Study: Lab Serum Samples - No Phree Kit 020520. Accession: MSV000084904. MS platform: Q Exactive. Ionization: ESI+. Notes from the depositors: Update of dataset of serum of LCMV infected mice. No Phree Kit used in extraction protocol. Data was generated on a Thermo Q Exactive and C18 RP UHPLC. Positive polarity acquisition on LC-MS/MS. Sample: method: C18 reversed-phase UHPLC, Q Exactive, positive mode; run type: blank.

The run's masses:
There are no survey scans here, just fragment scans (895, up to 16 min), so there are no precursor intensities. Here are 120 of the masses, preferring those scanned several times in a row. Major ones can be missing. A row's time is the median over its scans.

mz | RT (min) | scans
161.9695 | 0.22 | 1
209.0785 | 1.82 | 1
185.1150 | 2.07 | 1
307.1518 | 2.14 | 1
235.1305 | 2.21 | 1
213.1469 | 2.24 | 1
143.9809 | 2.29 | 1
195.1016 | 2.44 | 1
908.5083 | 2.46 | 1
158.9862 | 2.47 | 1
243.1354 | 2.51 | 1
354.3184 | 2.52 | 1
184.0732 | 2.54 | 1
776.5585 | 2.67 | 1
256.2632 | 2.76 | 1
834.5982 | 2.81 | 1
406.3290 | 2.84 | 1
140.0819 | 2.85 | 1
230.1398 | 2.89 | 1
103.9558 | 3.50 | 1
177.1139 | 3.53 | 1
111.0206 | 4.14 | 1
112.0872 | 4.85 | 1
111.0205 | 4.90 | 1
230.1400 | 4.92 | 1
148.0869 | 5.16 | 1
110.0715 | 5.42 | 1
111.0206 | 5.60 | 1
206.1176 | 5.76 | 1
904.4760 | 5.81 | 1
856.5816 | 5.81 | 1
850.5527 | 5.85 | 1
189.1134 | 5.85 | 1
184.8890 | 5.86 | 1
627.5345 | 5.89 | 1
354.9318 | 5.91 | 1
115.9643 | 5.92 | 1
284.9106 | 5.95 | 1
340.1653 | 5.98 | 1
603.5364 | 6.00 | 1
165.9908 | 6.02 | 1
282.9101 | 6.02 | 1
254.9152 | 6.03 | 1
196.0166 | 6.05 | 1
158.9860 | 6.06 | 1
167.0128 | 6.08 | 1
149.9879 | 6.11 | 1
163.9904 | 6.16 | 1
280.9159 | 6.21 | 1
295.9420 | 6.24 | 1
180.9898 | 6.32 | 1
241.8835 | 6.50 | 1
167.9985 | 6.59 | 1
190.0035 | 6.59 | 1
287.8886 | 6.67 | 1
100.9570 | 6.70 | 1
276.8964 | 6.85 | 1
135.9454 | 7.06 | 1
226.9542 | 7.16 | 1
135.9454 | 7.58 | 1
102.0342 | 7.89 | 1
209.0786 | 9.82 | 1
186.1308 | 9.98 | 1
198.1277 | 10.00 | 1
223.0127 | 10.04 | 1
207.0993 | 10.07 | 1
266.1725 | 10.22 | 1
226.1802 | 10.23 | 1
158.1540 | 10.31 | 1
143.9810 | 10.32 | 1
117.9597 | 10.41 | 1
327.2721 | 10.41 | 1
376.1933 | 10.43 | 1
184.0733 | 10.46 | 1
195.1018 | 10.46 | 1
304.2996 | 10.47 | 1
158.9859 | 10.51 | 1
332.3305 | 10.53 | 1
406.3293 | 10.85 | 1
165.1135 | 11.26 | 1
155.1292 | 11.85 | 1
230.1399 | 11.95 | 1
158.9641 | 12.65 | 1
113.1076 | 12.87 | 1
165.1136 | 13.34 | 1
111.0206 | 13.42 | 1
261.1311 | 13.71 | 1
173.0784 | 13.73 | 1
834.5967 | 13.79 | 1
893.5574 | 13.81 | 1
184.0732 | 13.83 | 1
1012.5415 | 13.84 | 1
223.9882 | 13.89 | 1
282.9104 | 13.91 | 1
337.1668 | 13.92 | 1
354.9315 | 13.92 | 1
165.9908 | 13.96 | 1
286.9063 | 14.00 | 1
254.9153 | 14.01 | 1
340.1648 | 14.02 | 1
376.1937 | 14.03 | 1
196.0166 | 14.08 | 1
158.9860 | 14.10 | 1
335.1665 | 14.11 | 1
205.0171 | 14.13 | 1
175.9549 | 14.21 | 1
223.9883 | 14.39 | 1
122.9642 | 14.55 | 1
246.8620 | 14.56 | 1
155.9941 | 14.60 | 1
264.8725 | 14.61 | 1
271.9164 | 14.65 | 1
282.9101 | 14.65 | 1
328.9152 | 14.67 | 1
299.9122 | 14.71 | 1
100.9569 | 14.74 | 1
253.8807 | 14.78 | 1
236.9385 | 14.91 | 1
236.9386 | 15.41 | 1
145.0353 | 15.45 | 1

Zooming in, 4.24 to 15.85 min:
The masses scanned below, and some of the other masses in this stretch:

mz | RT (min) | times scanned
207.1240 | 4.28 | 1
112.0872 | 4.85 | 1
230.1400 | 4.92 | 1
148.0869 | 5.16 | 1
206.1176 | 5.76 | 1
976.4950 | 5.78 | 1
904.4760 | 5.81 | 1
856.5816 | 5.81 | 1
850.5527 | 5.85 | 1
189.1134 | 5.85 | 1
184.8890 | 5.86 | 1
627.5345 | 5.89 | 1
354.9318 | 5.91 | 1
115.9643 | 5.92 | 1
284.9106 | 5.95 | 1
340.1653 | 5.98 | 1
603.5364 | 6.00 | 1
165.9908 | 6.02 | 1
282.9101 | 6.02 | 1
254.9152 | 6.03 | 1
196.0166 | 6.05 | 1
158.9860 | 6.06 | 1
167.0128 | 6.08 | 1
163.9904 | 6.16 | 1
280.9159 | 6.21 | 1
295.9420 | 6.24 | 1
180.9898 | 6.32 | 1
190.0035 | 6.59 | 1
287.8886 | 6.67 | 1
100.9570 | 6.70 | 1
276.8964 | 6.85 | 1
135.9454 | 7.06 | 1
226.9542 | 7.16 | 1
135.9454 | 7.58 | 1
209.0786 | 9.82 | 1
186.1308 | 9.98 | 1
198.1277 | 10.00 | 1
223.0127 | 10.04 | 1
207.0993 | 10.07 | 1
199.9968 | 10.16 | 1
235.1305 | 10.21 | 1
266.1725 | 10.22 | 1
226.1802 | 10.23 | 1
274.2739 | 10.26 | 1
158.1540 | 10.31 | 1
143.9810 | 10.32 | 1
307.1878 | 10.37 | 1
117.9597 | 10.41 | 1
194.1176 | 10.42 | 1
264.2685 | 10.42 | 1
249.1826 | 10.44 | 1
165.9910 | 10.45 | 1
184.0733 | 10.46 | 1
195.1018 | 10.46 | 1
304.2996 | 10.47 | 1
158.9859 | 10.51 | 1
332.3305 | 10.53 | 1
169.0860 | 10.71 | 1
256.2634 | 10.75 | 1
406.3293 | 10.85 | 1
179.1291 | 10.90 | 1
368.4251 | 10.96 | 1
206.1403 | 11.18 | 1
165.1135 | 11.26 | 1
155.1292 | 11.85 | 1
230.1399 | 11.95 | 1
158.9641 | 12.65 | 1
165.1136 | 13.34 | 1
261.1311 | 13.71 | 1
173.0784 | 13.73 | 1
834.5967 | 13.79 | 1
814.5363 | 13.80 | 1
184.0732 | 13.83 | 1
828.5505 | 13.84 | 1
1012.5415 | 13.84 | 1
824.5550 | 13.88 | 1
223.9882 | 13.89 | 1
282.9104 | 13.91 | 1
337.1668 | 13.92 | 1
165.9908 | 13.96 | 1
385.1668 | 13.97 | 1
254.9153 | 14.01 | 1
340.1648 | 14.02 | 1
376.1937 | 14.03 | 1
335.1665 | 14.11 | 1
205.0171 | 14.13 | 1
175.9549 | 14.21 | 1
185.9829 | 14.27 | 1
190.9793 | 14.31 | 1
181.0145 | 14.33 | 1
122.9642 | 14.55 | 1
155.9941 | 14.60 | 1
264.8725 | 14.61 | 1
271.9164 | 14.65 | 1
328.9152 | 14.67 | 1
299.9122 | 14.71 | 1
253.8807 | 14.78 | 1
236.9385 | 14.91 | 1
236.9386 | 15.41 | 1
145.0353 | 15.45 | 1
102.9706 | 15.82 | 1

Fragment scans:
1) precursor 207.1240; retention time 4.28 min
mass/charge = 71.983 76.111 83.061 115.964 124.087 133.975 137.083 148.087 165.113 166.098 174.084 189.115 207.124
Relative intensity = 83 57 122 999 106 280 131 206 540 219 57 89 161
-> The ion is C10H15N4O+. Estimated probability 0.95.
Annotated peaks:
- m/z 83.061 C4H7N2+
- m/z 124.087 C6H10N3+
- m/z 137.083 C6H9N4+
- m/z 148.087 C8H10N3+
- m/z 165.113 C8H13N4+
- m/z 166.098 C8H12N3O+
- m/z 207.124 C10H15N4O+ precursor

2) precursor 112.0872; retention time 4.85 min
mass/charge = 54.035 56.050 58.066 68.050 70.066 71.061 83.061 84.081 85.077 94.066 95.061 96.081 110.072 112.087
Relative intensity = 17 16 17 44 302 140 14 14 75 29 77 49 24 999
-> The ion is C5H10N3+. Estimated probability 1.00.
Annotated peaks:
- m/z 54.035 C3H4N+
- m/z 56.050 C3H6N+
- m/z 58.066 C3H8N+
- m/z 68.050 C4H6N+
- m/z 70.066 C4H8N+
- m/z 71.061 C3H7N2+
- m/z 83.061 C4H7N2+
- m/z 85.077 C4H9N2+
- m/z 95.061 C5H7N2+
- m/z 112.087 C5H10N3+ precursor

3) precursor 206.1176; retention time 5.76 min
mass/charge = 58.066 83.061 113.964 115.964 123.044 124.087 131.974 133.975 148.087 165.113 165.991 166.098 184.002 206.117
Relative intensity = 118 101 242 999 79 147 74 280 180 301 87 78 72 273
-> Tentative composition C12H16NO2+. The call may need more than this one scan. Some main peaks are unassigned, so the spectrum may be mixed.

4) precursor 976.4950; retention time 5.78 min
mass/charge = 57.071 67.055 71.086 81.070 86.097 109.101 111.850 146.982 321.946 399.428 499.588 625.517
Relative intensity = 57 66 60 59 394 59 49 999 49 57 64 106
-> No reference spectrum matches. No formula scored well. By mass alone: 109.101 C8H13+, 86.097 C5H12N+, 81.070 C6H9+, 67.055 C5H7+. Possible markers: 86.097 (leucine or isoleucine immonium).

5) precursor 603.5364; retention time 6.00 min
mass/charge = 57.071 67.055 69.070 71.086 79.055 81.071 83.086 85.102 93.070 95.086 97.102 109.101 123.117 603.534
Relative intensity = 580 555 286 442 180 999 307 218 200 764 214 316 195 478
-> Likely formula C39H72O5 ([M+H-H2O]+, ion C39H71O4+). Estimated probability 0.92. Likely class: Glycerolipids.
Annotated peaks:
- m/z 57.071 C4H9+
- m/z 67.055 C5H7+
- m/z 69.070 C5H9+
- m/z 71.086 C5H11+
- m/z 79.055 C6H7+
- m/z 81.071 C6H9+
- m/z 83.086 C6H11+
- m/z 85.102 C6H13+
- m/z 93.070 C7H9+
- m/z 95.086 C7H11+
- m/z 97.102 C7H13+
- m/z 109.101 C8H13+
- m/z 123.117 C9H15+
- m/z 603.534 C39H71O4+ precursor

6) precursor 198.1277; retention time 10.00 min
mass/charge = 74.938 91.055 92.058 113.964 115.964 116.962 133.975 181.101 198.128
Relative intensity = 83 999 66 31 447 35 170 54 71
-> The ion is C14H16N+. Estimated probability 0.97. Likely class: Benzene and substituted derivatives.
Annotated peaks:
- m/z 91.055 C7H7+
- m/z 181.101 C14H13+
- m/z 198.128 C14H16N+ precursor

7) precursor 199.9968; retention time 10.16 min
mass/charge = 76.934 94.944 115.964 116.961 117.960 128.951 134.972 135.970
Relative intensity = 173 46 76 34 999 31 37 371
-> Likely inorganic or metal-containing ion. Estimated probability 0.80.

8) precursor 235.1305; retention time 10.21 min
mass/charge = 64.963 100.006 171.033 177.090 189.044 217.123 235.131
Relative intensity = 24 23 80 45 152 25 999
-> Tentative composition C12H20NaO3+. May be an in-source fragment.

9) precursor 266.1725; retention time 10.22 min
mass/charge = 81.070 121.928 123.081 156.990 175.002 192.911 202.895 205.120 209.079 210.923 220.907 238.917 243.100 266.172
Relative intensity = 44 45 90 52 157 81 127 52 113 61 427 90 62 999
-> Likely inorganic or metal-containing ion. Estimated probability 0.80.

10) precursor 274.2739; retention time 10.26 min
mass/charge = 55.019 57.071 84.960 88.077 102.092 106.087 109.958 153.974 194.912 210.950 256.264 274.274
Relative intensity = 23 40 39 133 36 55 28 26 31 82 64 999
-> The ion is C16H36NO2+. Estimated probability 1.00.
Annotated peaks:
- m/z 55.019 C3H3O+
- m/z 57.071 C4H9+
- m/z 256.264 C16H34NO+
- m/z 274.274 C16H36NO2+ precursor

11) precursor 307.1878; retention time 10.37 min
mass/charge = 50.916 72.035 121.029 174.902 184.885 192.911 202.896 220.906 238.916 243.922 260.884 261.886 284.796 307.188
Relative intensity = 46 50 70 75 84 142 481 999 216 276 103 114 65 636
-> Tentative composition C16H28NaO4+. A better scan would help confirm this. Some main peaks are unassigned, so the spectrum may be mixed.

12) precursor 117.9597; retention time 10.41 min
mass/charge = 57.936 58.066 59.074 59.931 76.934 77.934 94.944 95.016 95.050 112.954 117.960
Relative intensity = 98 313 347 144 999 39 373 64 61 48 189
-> Likely inorganic or metal-containing ion. Estimated probability 0.80.

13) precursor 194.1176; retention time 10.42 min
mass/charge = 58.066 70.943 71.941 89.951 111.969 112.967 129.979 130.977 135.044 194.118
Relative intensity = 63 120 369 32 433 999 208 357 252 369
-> The ion is C11H16NO2+. A better scan would help confirm this. Some main peaks are unassigned, so the spectrum may be mixed.

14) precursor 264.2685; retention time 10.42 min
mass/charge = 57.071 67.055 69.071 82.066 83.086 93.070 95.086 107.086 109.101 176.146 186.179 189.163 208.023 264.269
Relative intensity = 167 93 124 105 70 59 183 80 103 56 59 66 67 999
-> The ion is C18H34N+. Estimated probability 0.96.
Annotated peaks:
- m/z 57.071 C4H9+
- m/z 67.055 C5H7+
- m/z 69.071 C5H9+
- m/z 82.066 C5H8N+
- m/z 83.086 C6H11+
- m/z 93.070 C7H9+
- m/z 95.086 C7H11+
- m/z 107.086 C8H11+
- m/z 109.101 C8H13+
- m/z 264.269 C18H34N+ precursor
Chance of each structure for C18H33N [M+H]+:
- 8% octadec-11-enenitrile, CCCCCCC=CCCCCCCCCCC#N
- 7% oleonitrile, CCCCCCCCC=CCCCCCCCC#N
- 6% CN(C)CCC1C2CCC3C2C(C)(C)CCCC13C
- 79% not listed

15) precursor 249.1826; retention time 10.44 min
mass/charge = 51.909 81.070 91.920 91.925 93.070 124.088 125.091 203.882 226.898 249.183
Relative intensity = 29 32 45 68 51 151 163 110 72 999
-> The ion is C14H26NaO2+. Another ion of the same compound would help confirm this.

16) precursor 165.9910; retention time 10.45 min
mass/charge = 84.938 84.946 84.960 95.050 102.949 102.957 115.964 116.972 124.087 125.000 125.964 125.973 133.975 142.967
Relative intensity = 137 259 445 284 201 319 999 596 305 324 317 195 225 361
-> Likely inorganic or metal-containing ion. Estimated probability 0.80.

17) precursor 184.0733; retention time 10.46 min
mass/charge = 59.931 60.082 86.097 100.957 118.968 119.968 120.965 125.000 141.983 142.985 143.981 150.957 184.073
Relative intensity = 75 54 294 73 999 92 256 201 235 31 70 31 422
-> The ion is C5H15NO4P+. Some main peaks are unassigned, so the spectrum may be mixed.

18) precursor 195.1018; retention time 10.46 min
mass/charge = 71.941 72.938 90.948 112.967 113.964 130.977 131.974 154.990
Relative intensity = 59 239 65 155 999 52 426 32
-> Tentative composition C11H15O3+. Some main peaks are unassigned, so the spectrum may be mixed.

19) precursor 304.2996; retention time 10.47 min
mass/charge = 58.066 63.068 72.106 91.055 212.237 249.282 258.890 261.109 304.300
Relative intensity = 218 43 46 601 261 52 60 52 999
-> Tentatively Benzododecinium, CCCCCCCCCCCC[N+](C)(C)Cc1ccccc1 or a related isomer (C21H38N, [M]+). Estimated probability 0.51. Likely class: Benzene and substituted derivatives.
Annotated peaks:
- m/z 58.066 C3H8N+
- m/z 91.055 C7H7+
- m/z 212.237 C14H30N+
- m/z 304.300 C21H38N+ precursor

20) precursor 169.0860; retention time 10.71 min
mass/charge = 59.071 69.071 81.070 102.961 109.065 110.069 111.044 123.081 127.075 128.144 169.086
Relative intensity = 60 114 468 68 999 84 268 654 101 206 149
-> Likely formula C9H12O3 ([M+H]+, ion C9H13O3+). Estimated probability 0.79.
Annotated peaks:
- m/z 69.071 C5H9+
- m/z 81.070 C6H9+
- m/z 109.065 C7H9O+
- m/z 111.044 C6H7O2+
- m/z 123.081 C8H11O+
- m/z 127.075 C7H11O2+
- m/z 169.086 C9H13O3+ precursor
Chance of each structure for C9H12O3 [M+H]+:
- 13% 3-methyl-2-(3-oxobutyl)-2H-furan-5-one, CC(=O)CCC1OC(=O)C=C1C
- 5% 3,5-dimethyl-5-(2-oxopropyl)furan-2-one, CC(=O)CC1(C)C=C(C)C(=O)O1
- 4% CC(=O)CCC1=C(C)COC1=O (in silico)
- 78% not listed

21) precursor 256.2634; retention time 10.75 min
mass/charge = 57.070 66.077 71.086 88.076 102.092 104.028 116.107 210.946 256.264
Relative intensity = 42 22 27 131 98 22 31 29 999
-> Likely formula C16H33NO ([M+H]+, ion C16H34NO+). Estimated probability 0.95. Likely class: Fatty Acyls.
Annotated peaks:
- m/z 57.070 C4H9+
- m/z 71.086 C5H11+
- m/z 88.076 C4H10NO+
- m/z 102.092 C5H12NO+
- m/z 116.107 C6H14NO+
- m/z 256.264 C16H34NO+ precursor

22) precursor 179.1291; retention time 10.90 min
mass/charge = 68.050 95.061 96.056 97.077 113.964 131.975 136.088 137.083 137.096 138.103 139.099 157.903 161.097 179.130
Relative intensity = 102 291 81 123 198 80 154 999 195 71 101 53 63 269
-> Likely formula C9H14N4 ([M+H]+, ion C9H15N4+). Estimated probability 0.72.
Annotated peaks:
- m/z 68.050 C4H6N+
- m/z 95.061 C5H7N2+
- m/z 96.056 C4H6N3+
- m/z 97.077 C5H9N2+
- m/z 136.088 C7H10N3+
- m/z 137.083 C6H9N4+
- m/z 137.096 C7H11N3+•
- m/z 138.103 C7H12N3+
- m/z 139.099 C6H11N4+
- m/z 179.130 C9H15N4+ precursor

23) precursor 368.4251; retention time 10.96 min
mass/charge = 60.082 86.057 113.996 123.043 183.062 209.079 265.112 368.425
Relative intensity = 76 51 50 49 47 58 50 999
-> Tentative composition C25H54N+.

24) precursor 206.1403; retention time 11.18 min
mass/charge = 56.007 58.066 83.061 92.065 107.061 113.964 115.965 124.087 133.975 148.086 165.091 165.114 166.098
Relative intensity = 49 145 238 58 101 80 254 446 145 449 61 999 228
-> The ion is C10H16N5+. Estimated probability 0.99.
Annotated peaks:
- m/z 58.066 C3H8N+
- m/z 83.061 C4H7N2+
- m/z 107.061 C6H7N2+
- m/z 124.087 C6H10N3+
- m/z 165.114 C8H13N4+

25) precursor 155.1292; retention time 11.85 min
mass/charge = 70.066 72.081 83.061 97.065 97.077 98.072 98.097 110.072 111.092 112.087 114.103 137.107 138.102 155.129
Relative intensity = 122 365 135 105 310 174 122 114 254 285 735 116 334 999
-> The ion is C7H15N4+. Estimated probability 1.00.
Annotated peaks:
- m/z 70.066 C4H8N+
- m/z 72.081 C4H10N+
- m/z 83.061 C4H7N2+
- m/z 97.077 C5H9N2+
- m/z 98.072 C4H8N3+
- m/z 98.097 C6H12N+
- m/z 110.072 C5H8N3+
- m/z 111.092 C6H11N2+
- m/z 112.087 C5H10N3+
- m/z 114.103 C5H12N3+
- m/z 138.102 C7H12N3+
- m/z 155.129 C7H15N4+ precursor

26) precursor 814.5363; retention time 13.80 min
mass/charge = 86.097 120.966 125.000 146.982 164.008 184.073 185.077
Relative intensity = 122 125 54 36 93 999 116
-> Tentative composition C45H78NNaO8P+. Estimated probability 0.82. Likely class: Glycerophospholipids. Another ion of the same compound would help confirm this.
Annotated peaks:
- m/z 86.097 C5H12N+
- m/z 164.008 C2H8NNaO4P+

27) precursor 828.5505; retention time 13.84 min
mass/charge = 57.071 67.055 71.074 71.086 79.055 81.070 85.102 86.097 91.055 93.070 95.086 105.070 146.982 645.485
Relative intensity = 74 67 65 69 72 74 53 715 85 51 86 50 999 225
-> Likely formula C46H80NO8P ([M+Na]+, ion C46H80NNaO8P+). Estimated probability 0.82. Likely class: Glycerophospholipids.
Annotated peaks:
- m/z 57.071 C4H9+
- m/z 67.055 C5H7+
- m/z 71.086 C5H11+
- m/z 79.055 C6H7+
- m/z 81.070 C6H9+
- m/z 85.102 C6H13+
- m/z 86.097 C5H12N+
- m/z 91.055 C7H7+
- m/z 93.070 C7H9+
- m/z 95.086 C7H11+
- m/z 105.070 C8H9+
- m/z 146.982 C2H5NaO4P+
- m/z 645.485 C34H71NaO7P+

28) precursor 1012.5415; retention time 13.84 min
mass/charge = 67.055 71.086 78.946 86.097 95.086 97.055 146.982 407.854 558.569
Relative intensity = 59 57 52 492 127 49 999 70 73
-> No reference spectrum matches. No formula scored well. By mass alone: 95.086 C7H11+, 86.097 C5H12N+, 67.055 C5H7+. Possible markers: 86.097 (leucine or isoleucine immonium).

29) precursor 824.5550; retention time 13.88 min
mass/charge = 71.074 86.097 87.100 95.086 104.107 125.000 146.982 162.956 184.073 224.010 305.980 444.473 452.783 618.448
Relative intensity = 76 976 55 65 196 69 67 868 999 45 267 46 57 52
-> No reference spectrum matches. No formula scored well. By mass alone: 104.107 C5H14NO+, 95.086 C7H11+, 86.097 C5H12N+. Possible markers: 104.107 (choline).

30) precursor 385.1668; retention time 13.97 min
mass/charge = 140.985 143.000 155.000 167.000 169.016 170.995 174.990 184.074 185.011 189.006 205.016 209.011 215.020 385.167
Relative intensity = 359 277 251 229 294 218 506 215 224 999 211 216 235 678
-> Likely nickel adduct ion: NiC14H35N2O4S+. Estimated probability 0.56.

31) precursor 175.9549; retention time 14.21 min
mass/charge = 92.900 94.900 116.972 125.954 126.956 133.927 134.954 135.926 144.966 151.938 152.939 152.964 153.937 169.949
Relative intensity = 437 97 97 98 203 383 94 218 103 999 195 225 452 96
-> Likely inorganic or metal-containing ion. Estimated probability 0.80.

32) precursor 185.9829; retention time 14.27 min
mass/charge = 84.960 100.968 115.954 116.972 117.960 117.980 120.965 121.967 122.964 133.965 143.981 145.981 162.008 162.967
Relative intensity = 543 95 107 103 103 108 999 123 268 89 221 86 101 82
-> Likely inorganic or metal-containing ion. Estimated probability 0.80.

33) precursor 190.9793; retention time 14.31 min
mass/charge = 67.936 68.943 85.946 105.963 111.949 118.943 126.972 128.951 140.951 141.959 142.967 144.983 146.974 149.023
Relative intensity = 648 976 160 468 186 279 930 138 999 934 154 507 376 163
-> Likely inorganic or metal-containing ion. Estimated probability 0.80.

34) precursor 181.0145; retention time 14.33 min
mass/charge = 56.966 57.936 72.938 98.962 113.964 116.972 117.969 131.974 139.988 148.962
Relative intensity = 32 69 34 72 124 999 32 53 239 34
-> Likely inorganic or metal-containing ion. Estimated probability 0.80.

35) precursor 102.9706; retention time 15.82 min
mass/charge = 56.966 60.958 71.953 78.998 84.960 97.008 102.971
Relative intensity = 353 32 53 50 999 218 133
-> Likely inorganic or metal-containing ion. Estimated probability 0.80.

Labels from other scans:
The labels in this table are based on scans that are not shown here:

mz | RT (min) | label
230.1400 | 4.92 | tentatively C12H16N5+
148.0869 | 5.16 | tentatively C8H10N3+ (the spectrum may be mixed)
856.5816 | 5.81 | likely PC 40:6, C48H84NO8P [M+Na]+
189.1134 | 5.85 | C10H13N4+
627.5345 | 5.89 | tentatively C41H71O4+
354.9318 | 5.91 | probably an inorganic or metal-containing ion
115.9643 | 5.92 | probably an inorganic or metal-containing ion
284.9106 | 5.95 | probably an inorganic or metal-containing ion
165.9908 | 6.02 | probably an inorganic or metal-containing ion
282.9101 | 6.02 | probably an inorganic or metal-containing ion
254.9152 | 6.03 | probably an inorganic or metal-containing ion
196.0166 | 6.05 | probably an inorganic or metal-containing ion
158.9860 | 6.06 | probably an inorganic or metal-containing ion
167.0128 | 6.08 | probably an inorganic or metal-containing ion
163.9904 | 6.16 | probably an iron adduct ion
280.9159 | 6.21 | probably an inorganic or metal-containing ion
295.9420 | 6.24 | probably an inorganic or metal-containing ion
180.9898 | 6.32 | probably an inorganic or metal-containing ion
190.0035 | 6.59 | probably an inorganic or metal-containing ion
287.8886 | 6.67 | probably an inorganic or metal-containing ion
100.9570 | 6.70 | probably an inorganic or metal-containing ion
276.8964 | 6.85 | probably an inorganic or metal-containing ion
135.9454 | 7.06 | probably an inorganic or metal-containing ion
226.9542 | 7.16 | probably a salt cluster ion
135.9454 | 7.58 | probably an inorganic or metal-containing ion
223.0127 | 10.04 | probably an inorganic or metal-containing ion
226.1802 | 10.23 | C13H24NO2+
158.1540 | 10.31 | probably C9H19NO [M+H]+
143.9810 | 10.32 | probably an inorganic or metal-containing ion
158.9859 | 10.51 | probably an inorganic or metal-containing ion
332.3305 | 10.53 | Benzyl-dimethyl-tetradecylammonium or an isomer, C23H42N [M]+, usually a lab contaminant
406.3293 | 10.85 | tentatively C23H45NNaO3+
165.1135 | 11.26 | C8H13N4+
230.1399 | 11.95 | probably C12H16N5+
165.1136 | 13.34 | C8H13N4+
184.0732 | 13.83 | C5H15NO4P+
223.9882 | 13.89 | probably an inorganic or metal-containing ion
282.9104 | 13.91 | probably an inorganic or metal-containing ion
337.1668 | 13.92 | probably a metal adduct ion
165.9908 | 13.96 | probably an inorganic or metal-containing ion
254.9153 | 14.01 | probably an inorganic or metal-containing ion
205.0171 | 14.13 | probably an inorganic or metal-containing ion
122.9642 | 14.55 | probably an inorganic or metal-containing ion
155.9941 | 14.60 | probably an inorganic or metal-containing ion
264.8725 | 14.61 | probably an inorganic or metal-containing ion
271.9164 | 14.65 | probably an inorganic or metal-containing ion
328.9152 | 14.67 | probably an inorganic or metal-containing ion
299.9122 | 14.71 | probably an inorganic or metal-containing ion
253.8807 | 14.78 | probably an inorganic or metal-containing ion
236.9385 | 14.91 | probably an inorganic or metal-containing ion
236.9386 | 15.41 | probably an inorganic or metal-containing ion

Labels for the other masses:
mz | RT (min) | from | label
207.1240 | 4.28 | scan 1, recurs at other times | C10H15N4O+ (perhaps background, or a peak's tail)
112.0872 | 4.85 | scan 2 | C5H10N3+
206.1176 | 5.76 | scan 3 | tentatively C12H16NO2+ (the spectrum may be mixed)
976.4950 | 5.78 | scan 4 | no label
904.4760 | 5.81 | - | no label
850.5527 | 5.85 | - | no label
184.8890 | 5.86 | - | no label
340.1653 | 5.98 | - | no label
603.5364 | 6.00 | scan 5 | probably C39H72O5 [M+H-H2O]+
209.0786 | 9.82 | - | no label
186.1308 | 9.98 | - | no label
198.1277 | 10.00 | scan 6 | C14H16N+
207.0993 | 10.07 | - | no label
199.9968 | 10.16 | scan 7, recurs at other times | probably an inorganic or metal-containing ion (perhaps background, or a peak's tail)
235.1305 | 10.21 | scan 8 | tentatively C12H20NaO3+
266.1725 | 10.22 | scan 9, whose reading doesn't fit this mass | no label
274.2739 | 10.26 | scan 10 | C16H36NO2+
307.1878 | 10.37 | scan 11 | tentatively C16H28NaO4+ (the spectrum may be mixed)
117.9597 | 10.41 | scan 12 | probably an inorganic or metal-containing ion
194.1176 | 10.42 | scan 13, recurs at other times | probably C11H16NO2+ (the spectrum may be mixed) (perhaps background, or a peak's tail)
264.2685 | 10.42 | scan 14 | C18H34N+
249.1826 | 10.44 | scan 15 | probably C14H26NaO2+
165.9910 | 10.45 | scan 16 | probably an inorganic or metal-containing ion
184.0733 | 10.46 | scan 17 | probably C5H15NO4P+ (the spectrum may be mixed)
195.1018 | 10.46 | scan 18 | tentatively C11H15O3+ (the spectrum may be mixed)
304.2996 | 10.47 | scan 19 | tentatively Benzododecinium or an isomer, C21H38N [M]+, usually a lab contaminant
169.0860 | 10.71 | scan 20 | probably C9H12O3 [M+H]+
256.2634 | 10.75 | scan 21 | probably C16H33NO [M+H]+
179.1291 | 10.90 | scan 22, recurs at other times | probably C9H14N4 [M+H]+ (perhaps background, or a peak's tail)
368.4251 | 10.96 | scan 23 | tentatively C25H54N+
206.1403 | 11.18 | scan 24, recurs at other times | C10H16N5+ (perhaps background, or a peak's tail)
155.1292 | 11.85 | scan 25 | C7H15N4+
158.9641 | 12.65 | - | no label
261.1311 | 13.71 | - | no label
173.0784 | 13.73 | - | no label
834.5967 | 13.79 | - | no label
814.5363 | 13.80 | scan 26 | tentatively C45H78NNaO8P+
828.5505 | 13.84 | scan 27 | probably C46H80NO8P [M+Na]+
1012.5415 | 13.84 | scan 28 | no label
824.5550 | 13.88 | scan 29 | no label
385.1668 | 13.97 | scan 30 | probably a nickel adduct ion
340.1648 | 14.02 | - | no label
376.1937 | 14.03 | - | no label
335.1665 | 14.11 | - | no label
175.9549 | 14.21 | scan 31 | probably an inorganic or metal-containing ion
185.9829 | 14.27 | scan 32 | probably an inorganic or metal-containing ion
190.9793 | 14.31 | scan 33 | probably an inorganic or metal-containing ion
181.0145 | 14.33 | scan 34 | probably an inorganic or metal-containing ion
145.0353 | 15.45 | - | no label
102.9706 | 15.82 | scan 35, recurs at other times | probably an inorganic or metal-containing ion (perhaps background, or a peak's tail)